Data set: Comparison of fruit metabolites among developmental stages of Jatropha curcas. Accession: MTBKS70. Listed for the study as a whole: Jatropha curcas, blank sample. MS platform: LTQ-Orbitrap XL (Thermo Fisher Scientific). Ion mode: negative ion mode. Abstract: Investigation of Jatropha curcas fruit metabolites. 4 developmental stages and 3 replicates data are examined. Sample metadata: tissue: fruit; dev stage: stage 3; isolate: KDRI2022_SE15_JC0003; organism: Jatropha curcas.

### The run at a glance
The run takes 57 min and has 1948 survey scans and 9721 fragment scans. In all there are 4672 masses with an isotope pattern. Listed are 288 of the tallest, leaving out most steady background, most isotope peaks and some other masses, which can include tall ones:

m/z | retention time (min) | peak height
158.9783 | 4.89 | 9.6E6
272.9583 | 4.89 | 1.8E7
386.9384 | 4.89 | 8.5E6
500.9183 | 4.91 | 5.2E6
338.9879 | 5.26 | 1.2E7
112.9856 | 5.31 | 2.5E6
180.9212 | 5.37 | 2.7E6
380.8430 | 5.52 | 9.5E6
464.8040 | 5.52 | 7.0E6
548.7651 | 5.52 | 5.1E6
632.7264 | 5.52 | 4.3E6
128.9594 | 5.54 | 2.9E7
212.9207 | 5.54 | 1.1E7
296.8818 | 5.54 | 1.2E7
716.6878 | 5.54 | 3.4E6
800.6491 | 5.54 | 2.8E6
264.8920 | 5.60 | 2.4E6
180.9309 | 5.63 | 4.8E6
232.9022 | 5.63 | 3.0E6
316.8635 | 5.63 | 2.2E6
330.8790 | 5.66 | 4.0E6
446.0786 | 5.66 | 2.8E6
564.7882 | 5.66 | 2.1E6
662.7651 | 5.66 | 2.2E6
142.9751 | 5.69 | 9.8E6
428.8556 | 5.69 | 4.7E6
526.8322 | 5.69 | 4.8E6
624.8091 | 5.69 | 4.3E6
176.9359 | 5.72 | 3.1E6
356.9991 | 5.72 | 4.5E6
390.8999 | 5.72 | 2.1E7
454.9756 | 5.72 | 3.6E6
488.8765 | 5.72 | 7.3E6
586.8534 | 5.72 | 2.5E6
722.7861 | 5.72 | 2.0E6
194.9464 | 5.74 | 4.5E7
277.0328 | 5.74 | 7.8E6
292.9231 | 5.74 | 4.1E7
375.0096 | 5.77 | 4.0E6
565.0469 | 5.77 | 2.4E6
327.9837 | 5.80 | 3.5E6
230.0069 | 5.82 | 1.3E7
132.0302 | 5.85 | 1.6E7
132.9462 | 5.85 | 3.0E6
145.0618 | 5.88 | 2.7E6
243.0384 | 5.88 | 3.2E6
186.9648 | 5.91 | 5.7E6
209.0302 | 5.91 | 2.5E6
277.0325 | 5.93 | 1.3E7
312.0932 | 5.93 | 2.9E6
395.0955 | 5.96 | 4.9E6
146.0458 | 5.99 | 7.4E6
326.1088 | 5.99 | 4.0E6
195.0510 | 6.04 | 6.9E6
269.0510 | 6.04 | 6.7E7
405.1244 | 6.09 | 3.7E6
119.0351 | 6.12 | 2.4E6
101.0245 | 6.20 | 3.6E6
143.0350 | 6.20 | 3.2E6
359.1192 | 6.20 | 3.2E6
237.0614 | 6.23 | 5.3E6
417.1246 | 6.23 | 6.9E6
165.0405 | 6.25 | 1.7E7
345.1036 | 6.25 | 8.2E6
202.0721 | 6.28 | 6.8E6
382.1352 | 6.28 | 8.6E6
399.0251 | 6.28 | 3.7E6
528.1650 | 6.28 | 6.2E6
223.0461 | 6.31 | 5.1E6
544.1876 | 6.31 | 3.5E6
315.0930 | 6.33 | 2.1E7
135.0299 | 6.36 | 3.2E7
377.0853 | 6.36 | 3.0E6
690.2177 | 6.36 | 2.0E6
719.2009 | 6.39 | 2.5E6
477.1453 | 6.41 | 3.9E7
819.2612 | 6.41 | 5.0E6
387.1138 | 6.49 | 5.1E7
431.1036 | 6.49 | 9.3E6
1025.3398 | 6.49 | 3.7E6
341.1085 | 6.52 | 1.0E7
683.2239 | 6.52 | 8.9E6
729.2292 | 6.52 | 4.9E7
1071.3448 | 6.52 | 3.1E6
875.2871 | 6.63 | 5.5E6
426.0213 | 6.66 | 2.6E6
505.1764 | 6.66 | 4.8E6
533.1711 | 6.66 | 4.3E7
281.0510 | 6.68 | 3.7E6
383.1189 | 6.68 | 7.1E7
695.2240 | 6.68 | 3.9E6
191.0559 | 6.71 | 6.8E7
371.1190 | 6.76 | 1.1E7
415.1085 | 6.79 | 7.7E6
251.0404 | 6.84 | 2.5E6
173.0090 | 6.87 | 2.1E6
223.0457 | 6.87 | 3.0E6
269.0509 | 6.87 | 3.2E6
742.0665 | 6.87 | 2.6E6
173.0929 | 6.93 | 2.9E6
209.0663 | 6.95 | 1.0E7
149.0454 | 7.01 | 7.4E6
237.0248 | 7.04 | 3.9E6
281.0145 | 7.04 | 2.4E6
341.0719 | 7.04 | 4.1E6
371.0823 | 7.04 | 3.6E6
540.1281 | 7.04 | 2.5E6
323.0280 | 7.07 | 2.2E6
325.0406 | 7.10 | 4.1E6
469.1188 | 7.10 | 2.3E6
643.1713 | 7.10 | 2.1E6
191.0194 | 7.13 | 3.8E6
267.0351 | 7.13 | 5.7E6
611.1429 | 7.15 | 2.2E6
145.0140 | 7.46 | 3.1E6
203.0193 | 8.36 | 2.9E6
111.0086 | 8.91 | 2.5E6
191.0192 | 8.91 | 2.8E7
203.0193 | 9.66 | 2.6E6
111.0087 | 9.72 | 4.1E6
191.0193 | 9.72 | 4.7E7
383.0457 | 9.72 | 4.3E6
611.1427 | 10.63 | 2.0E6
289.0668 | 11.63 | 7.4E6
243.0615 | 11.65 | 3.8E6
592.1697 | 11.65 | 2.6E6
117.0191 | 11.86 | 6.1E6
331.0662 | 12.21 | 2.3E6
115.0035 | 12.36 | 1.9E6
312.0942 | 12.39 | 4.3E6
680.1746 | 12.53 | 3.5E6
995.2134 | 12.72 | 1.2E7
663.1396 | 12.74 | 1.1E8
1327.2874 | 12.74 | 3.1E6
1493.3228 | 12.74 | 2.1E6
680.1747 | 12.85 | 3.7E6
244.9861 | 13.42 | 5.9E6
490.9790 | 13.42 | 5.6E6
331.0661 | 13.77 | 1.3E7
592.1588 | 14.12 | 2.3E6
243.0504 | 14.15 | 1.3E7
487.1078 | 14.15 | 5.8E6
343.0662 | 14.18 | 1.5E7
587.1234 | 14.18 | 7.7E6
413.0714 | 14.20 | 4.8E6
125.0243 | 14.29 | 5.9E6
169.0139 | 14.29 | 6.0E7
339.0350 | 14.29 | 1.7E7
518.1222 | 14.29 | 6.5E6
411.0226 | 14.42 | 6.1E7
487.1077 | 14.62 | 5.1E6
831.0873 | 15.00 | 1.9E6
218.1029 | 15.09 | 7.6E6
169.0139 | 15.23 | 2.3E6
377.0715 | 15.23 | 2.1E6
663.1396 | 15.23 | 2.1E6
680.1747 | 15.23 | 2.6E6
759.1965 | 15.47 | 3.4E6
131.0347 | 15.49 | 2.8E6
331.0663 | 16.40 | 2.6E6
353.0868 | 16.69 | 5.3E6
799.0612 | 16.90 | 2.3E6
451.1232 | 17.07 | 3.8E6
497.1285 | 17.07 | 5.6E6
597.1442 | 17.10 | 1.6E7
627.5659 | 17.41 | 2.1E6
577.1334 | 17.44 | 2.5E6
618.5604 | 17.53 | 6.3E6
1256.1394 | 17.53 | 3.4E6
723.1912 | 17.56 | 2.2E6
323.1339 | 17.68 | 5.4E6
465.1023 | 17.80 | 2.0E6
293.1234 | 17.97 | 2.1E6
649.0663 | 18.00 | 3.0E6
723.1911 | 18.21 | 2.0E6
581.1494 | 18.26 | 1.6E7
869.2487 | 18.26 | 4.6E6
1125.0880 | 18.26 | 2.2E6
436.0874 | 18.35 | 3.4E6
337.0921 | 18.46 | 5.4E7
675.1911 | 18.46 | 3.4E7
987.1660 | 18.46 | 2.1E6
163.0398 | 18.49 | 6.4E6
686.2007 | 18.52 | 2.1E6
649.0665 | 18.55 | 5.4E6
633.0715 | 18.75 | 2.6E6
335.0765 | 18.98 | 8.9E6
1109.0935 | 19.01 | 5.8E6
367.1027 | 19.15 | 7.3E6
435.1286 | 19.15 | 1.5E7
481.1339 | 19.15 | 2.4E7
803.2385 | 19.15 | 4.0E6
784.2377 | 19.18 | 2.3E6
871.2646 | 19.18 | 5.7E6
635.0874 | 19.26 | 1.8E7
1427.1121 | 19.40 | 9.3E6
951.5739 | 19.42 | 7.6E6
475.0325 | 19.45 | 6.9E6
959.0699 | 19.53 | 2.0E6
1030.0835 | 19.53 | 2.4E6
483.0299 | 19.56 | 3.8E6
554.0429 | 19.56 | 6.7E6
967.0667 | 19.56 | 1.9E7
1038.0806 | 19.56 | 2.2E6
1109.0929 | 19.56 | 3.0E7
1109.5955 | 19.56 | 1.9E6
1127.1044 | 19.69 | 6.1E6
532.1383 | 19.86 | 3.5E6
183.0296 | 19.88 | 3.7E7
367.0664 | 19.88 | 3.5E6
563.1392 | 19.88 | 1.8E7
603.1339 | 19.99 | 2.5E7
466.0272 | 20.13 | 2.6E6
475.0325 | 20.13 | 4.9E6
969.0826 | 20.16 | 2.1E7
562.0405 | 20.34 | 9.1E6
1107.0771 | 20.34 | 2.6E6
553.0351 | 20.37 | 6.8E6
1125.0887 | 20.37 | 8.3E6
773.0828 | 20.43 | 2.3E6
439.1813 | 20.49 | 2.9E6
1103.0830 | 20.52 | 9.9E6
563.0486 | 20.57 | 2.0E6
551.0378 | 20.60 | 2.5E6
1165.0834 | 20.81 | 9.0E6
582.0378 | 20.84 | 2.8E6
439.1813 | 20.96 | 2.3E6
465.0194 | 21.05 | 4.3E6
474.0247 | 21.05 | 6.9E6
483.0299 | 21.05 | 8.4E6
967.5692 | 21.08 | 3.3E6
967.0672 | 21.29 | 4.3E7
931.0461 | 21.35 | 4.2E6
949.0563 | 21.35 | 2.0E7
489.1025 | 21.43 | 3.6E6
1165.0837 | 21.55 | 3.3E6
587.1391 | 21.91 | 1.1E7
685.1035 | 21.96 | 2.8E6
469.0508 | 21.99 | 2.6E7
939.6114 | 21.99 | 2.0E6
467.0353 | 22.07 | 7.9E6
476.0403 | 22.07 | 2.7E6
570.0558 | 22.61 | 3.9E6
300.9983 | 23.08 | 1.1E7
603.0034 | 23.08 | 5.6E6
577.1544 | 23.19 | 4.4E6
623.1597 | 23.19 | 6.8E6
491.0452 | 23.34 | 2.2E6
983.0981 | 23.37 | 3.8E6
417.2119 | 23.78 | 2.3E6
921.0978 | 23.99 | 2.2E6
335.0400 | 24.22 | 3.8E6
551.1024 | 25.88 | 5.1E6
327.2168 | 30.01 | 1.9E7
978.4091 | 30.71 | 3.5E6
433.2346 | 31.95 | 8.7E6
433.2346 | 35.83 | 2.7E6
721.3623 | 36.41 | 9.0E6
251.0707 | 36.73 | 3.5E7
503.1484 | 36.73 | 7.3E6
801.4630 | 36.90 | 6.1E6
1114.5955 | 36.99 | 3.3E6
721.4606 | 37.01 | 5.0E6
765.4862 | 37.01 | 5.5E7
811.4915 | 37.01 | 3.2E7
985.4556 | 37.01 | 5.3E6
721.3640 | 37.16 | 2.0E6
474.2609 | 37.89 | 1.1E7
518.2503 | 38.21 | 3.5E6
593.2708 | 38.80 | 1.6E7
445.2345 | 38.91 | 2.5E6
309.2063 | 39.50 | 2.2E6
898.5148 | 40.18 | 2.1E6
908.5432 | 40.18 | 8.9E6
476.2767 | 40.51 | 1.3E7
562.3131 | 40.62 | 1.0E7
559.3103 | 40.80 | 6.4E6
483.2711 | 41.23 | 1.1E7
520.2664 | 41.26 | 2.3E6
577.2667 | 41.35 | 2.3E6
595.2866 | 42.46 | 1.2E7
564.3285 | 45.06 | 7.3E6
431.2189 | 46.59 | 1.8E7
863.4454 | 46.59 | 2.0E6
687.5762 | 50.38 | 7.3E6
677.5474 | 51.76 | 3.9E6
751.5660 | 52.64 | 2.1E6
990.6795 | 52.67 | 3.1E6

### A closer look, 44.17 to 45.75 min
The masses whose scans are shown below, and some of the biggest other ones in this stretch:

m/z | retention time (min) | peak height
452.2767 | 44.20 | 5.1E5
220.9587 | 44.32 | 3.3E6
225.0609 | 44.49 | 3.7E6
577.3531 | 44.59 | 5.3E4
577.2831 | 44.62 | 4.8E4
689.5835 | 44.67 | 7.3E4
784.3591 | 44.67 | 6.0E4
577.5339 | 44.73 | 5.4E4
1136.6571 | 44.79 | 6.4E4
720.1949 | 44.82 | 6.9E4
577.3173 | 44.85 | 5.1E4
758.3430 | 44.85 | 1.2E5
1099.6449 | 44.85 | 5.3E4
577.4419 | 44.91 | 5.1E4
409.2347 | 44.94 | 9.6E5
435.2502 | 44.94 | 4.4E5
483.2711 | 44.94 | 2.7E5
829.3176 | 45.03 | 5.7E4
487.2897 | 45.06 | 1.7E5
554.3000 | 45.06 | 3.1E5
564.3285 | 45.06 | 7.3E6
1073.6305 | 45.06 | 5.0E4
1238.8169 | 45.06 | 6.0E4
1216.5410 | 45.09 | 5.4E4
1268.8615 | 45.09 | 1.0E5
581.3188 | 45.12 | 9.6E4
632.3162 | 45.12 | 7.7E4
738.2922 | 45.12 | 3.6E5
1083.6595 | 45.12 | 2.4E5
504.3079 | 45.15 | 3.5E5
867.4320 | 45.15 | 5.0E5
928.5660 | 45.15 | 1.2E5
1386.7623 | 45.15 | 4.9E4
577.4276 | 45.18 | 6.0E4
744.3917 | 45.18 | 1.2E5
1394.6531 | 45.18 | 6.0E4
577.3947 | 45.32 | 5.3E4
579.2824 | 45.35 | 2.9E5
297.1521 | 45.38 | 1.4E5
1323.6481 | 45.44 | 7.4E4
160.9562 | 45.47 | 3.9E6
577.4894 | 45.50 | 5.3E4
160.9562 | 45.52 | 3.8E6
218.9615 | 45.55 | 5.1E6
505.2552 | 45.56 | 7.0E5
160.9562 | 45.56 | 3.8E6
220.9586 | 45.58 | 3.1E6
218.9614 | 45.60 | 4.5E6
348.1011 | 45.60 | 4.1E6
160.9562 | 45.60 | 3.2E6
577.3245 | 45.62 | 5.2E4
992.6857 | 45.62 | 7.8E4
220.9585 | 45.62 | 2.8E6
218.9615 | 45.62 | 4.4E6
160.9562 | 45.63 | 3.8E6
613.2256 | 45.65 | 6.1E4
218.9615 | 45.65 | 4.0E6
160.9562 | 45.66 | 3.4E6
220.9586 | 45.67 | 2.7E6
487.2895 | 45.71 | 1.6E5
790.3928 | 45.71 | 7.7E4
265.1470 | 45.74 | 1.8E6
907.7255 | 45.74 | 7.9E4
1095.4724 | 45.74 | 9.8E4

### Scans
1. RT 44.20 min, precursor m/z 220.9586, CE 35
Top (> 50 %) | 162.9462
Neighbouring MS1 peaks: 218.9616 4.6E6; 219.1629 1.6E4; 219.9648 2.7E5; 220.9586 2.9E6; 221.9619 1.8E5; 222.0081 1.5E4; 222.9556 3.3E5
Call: The ion is C8H5Cl2O3-. The selected precursor is its M+2 isotope peak.

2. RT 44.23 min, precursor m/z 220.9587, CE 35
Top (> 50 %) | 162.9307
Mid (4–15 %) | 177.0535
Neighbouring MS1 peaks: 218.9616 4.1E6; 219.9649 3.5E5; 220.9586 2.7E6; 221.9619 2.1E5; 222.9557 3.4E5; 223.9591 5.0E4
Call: The ion is C8H5Cl2O3-. The selected precursor is its M+2 isotope peak.

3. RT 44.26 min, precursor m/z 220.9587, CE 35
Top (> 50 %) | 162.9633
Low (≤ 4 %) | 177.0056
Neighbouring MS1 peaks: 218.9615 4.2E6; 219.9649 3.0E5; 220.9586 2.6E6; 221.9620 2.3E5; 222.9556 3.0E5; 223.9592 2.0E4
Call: The ion is C8H5Cl2O3-. The selected precursor is its M+2 isotope peak.

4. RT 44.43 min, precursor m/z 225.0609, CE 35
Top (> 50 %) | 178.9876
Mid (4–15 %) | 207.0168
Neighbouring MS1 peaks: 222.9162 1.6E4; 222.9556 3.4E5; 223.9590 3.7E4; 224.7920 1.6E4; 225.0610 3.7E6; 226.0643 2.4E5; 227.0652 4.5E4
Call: Tentative composition C7H13O8-. Much of the strong signal is not assigned to this ion.

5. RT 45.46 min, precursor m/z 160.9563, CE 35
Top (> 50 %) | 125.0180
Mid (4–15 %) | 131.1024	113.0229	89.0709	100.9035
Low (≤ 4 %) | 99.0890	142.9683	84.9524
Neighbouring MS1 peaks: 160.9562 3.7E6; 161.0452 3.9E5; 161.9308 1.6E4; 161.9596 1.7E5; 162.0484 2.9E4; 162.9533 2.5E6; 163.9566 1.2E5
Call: Tentative composition C6H3Cl2O-. Possibly formed in the source. Much of the strong signal is not assigned to this ion.

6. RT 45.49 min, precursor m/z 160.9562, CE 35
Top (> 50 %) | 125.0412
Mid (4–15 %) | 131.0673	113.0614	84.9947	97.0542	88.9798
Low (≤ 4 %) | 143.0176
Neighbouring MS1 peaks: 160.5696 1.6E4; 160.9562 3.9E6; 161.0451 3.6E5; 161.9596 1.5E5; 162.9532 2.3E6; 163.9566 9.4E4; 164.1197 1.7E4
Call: Tentative composition C6H3Cl2O-. Possibly formed in the source. Much of the strong signal is not assigned to this ion.

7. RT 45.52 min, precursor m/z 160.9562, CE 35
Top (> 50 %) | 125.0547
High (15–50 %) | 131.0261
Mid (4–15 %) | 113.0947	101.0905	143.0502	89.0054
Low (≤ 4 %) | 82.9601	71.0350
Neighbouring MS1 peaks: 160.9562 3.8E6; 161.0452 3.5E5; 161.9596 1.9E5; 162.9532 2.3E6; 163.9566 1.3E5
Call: The ion is C6H3Cl2O-. Possibly formed in the source. Much of the strong signal is not assigned to this ion.

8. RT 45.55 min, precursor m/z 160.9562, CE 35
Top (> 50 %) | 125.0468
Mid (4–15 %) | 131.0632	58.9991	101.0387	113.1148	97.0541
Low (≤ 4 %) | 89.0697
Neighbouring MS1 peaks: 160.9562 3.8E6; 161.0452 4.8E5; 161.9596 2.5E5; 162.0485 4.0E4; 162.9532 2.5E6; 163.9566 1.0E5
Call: Tentative composition C6H3Cl2O-. Possibly formed in the source. Much of the strong signal is not assigned to this ion.

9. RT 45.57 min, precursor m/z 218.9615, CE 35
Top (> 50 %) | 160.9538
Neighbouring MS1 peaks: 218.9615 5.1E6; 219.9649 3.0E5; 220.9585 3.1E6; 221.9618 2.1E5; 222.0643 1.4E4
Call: Tentative composition C8H5Cl2O3-. Much of the strong signal is not assigned to this ion.

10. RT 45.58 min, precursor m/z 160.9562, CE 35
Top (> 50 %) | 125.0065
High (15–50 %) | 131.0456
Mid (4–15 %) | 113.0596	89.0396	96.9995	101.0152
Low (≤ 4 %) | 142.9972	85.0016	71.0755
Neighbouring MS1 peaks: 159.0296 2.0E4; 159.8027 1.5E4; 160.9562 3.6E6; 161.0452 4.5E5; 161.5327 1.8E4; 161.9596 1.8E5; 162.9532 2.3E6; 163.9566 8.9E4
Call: Tentative composition C6H3Cl2O-. Possibly formed in the source. Much of the strong signal is not assigned to this ion.

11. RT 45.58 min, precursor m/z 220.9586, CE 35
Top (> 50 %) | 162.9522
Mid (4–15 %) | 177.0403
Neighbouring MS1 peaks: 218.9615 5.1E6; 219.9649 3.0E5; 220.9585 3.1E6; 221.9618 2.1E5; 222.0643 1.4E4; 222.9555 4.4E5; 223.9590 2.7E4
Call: The ion is C8H5Cl2O3-. The selected precursor is its M+2 isotope peak.

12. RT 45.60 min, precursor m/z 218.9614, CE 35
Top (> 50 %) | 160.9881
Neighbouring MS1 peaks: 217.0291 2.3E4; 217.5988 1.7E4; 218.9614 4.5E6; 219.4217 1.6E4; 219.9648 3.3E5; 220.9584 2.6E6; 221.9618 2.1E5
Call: Tentative composition C8H5Cl2O3-. Much of the strong signal is not assigned to this ion.

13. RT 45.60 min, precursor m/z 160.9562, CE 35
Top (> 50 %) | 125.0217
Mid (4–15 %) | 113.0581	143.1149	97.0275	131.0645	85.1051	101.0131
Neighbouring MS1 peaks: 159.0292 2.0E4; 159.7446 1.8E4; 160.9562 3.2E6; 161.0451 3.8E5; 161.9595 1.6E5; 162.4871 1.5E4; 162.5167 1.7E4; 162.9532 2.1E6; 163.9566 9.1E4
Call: Tentative composition C6H3Cl2O-. Possibly formed in the source. Much of the strong signal is not assigned to this ion.

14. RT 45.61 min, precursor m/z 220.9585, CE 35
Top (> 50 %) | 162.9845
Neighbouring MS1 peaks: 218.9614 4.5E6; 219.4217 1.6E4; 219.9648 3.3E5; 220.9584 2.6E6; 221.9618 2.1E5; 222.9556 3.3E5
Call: Tentative composition C8H5Cl2O3-. The selected precursor is its M+2 isotope peak.

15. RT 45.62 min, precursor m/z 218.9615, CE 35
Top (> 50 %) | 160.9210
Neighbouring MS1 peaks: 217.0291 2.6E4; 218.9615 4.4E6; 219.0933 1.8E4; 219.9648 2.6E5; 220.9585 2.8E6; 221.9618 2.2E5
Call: The ion is C8H5Cl2O3-. This scan alone may not settle the call. Much of the strong signal is not assigned to this ion.

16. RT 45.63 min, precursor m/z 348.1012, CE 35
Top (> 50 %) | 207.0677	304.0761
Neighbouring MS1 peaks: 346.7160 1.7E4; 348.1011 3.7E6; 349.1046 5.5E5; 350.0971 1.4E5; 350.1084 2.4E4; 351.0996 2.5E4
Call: [M-H]- of C16H19N3O4S; a weak lead is Ampicillin, CC1(C)SC2C(NC(=O)C(N)c3ccccc3)C(=O)N2C1C(=O)O or something close to it. This scan alone may not settle the call.
Peak formulas, by exact mass: 304.0761: C14H14N3O3S- (C2H4O lost)

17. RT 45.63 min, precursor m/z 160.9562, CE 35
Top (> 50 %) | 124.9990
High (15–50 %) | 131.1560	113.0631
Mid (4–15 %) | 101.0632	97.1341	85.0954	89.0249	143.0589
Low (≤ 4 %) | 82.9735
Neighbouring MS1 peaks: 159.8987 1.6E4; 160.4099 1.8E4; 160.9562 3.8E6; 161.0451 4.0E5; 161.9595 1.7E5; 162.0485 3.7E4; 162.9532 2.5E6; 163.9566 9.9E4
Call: Tentative composition C6H3Cl2O-. Possibly formed in the source. Much of the strong signal is not assigned to this ion.

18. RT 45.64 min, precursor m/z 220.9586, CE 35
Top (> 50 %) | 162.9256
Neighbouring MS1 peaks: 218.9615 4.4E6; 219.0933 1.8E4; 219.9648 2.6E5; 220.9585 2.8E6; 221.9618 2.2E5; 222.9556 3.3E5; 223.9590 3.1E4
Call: The ion is C8H5Cl2O3-. The selected precursor is its M+2 isotope peak.

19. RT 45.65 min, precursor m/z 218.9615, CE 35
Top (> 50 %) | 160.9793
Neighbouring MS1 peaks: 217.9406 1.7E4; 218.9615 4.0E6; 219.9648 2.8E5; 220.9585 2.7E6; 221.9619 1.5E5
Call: Tentative composition C8H5Cl2O3-. Much of the strong signal is not assigned to this ion.

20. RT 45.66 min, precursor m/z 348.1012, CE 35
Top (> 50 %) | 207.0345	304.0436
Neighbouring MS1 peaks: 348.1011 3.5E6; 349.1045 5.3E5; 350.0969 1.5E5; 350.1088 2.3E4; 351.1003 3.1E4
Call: [M-H]- of C16H19N3O4S; a weak lead is Ampicillin, CC1(C)SC2C(NC(=O)C(N)c3ccccc3)C(=O)N2C1C(=O)O or something close to it. This scan alone may not settle the call.

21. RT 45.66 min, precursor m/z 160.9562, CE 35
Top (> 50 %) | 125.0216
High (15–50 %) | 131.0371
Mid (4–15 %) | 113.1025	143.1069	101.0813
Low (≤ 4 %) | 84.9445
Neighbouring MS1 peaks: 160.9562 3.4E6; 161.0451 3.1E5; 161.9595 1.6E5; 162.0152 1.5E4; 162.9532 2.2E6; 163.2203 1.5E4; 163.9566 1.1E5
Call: Tentative composition C6H3Cl2O-. Possibly formed in the source. Much of the strong signal is not assigned to this ion.

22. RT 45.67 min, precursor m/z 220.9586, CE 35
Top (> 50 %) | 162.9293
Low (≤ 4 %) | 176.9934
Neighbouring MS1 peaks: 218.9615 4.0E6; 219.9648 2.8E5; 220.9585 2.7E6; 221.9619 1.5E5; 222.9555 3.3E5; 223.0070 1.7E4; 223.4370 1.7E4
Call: The ion is C8H5Cl2O3-. The selected precursor is its M+2 isotope peak.

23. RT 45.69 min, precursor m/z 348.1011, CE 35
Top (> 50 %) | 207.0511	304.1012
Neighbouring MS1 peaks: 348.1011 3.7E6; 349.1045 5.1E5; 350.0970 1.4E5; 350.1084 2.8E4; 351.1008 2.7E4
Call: Tentative composition C16H18N3O4S-. This scan alone may not settle the call. Much of the strong signal is not assigned to this ion.

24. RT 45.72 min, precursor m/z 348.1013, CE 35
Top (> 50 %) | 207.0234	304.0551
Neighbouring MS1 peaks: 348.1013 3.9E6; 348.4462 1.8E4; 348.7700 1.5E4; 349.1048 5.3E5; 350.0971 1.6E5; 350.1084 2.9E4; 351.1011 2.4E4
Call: [M-H]- of C16H19N3O4S; a weak lead is Ampicillin, CC1(C)SC2C(NC(=O)C(N)c3ccccc3)C(=O)N2C1C(=O)O or something close to it. This scan alone may not settle the call.
Peak formulas, by exact mass: 207.0234: C9H7N2O2S- (C7H11NO2 lost)

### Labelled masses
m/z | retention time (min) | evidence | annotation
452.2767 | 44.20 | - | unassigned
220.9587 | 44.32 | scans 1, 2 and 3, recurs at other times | perhaps an isotope peak of C8H5Cl2O3- (perhaps background, or a peak's tail)
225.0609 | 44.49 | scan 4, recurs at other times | tentatively C7H13O8- (the spectrum may be mixed) (perhaps background, or a peak's tail)
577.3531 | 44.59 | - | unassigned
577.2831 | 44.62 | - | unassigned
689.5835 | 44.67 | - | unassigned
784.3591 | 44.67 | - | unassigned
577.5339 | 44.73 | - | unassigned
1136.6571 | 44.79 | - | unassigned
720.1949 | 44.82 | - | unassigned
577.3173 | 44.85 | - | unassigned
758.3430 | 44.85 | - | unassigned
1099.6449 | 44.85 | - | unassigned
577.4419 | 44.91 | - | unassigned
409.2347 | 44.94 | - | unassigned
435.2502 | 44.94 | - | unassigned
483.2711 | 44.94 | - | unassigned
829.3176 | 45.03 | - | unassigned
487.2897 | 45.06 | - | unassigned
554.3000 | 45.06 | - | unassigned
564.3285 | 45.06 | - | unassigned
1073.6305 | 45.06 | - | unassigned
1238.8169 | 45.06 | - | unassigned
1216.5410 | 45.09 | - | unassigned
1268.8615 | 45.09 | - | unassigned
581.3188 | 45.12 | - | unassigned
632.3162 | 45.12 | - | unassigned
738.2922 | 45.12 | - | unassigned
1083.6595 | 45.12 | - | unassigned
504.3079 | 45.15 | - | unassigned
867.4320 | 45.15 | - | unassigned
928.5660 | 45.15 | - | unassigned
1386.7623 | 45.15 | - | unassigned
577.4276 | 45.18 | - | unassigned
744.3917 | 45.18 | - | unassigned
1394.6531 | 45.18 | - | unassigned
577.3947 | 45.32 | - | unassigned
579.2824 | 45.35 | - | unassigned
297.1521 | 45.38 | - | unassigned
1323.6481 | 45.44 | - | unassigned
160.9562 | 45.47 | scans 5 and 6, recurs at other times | tentatively C6H3Cl2O- (the spectrum may be mixed) (perhaps background, or a peak's tail)
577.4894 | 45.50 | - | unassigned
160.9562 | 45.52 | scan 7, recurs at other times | probably C6H3Cl2O- (the spectrum may be mixed) (perhaps background, or a peak's tail)
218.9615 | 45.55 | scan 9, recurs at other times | tentatively C8H5Cl2O3- (the spectrum may be mixed) (perhaps background, or a peak's tail)
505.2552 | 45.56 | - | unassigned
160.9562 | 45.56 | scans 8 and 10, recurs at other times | tentatively C6H3Cl2O- (the spectrum may be mixed) (perhaps background, or a peak's tail)
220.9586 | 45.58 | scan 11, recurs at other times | perhaps an isotope peak of C8H5Cl2O3- (perhaps background, or a peak's tail)
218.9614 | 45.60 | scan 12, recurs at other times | tentatively C8H5Cl2O3- (the spectrum may be mixed) (perhaps background, or a peak's tail)
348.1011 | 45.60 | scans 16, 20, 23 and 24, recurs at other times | tentatively Ampicillin or an isomer, C16H19N3O4S [M-H]- (perhaps background, or a peak's tail)
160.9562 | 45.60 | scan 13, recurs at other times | tentatively C6H3Cl2O- (the spectrum may be mixed) (perhaps background, or a peak's tail)
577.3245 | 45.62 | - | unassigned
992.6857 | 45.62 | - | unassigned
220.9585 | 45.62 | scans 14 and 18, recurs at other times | perhaps an isotope peak of C8H5Cl2O3- (perhaps background, or a peak's tail)
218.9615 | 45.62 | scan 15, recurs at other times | probably C8H5Cl2O3- (the spectrum may be mixed) (perhaps background, or a peak's tail)
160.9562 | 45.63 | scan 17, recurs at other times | tentatively C6H3Cl2O- (the spectrum may be mixed) (perhaps background, or a peak's tail)
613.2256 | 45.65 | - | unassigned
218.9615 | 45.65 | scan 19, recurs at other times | tentatively C8H5Cl2O3- (the spectrum may be mixed) (perhaps background, or a peak's tail)
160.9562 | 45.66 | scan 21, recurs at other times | tentatively C6H3Cl2O- (the spectrum may be mixed) (perhaps background, or a peak's tail)
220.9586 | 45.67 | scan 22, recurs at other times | perhaps an isotope peak of C8H5Cl2O3- (perhaps background, or a peak's tail)
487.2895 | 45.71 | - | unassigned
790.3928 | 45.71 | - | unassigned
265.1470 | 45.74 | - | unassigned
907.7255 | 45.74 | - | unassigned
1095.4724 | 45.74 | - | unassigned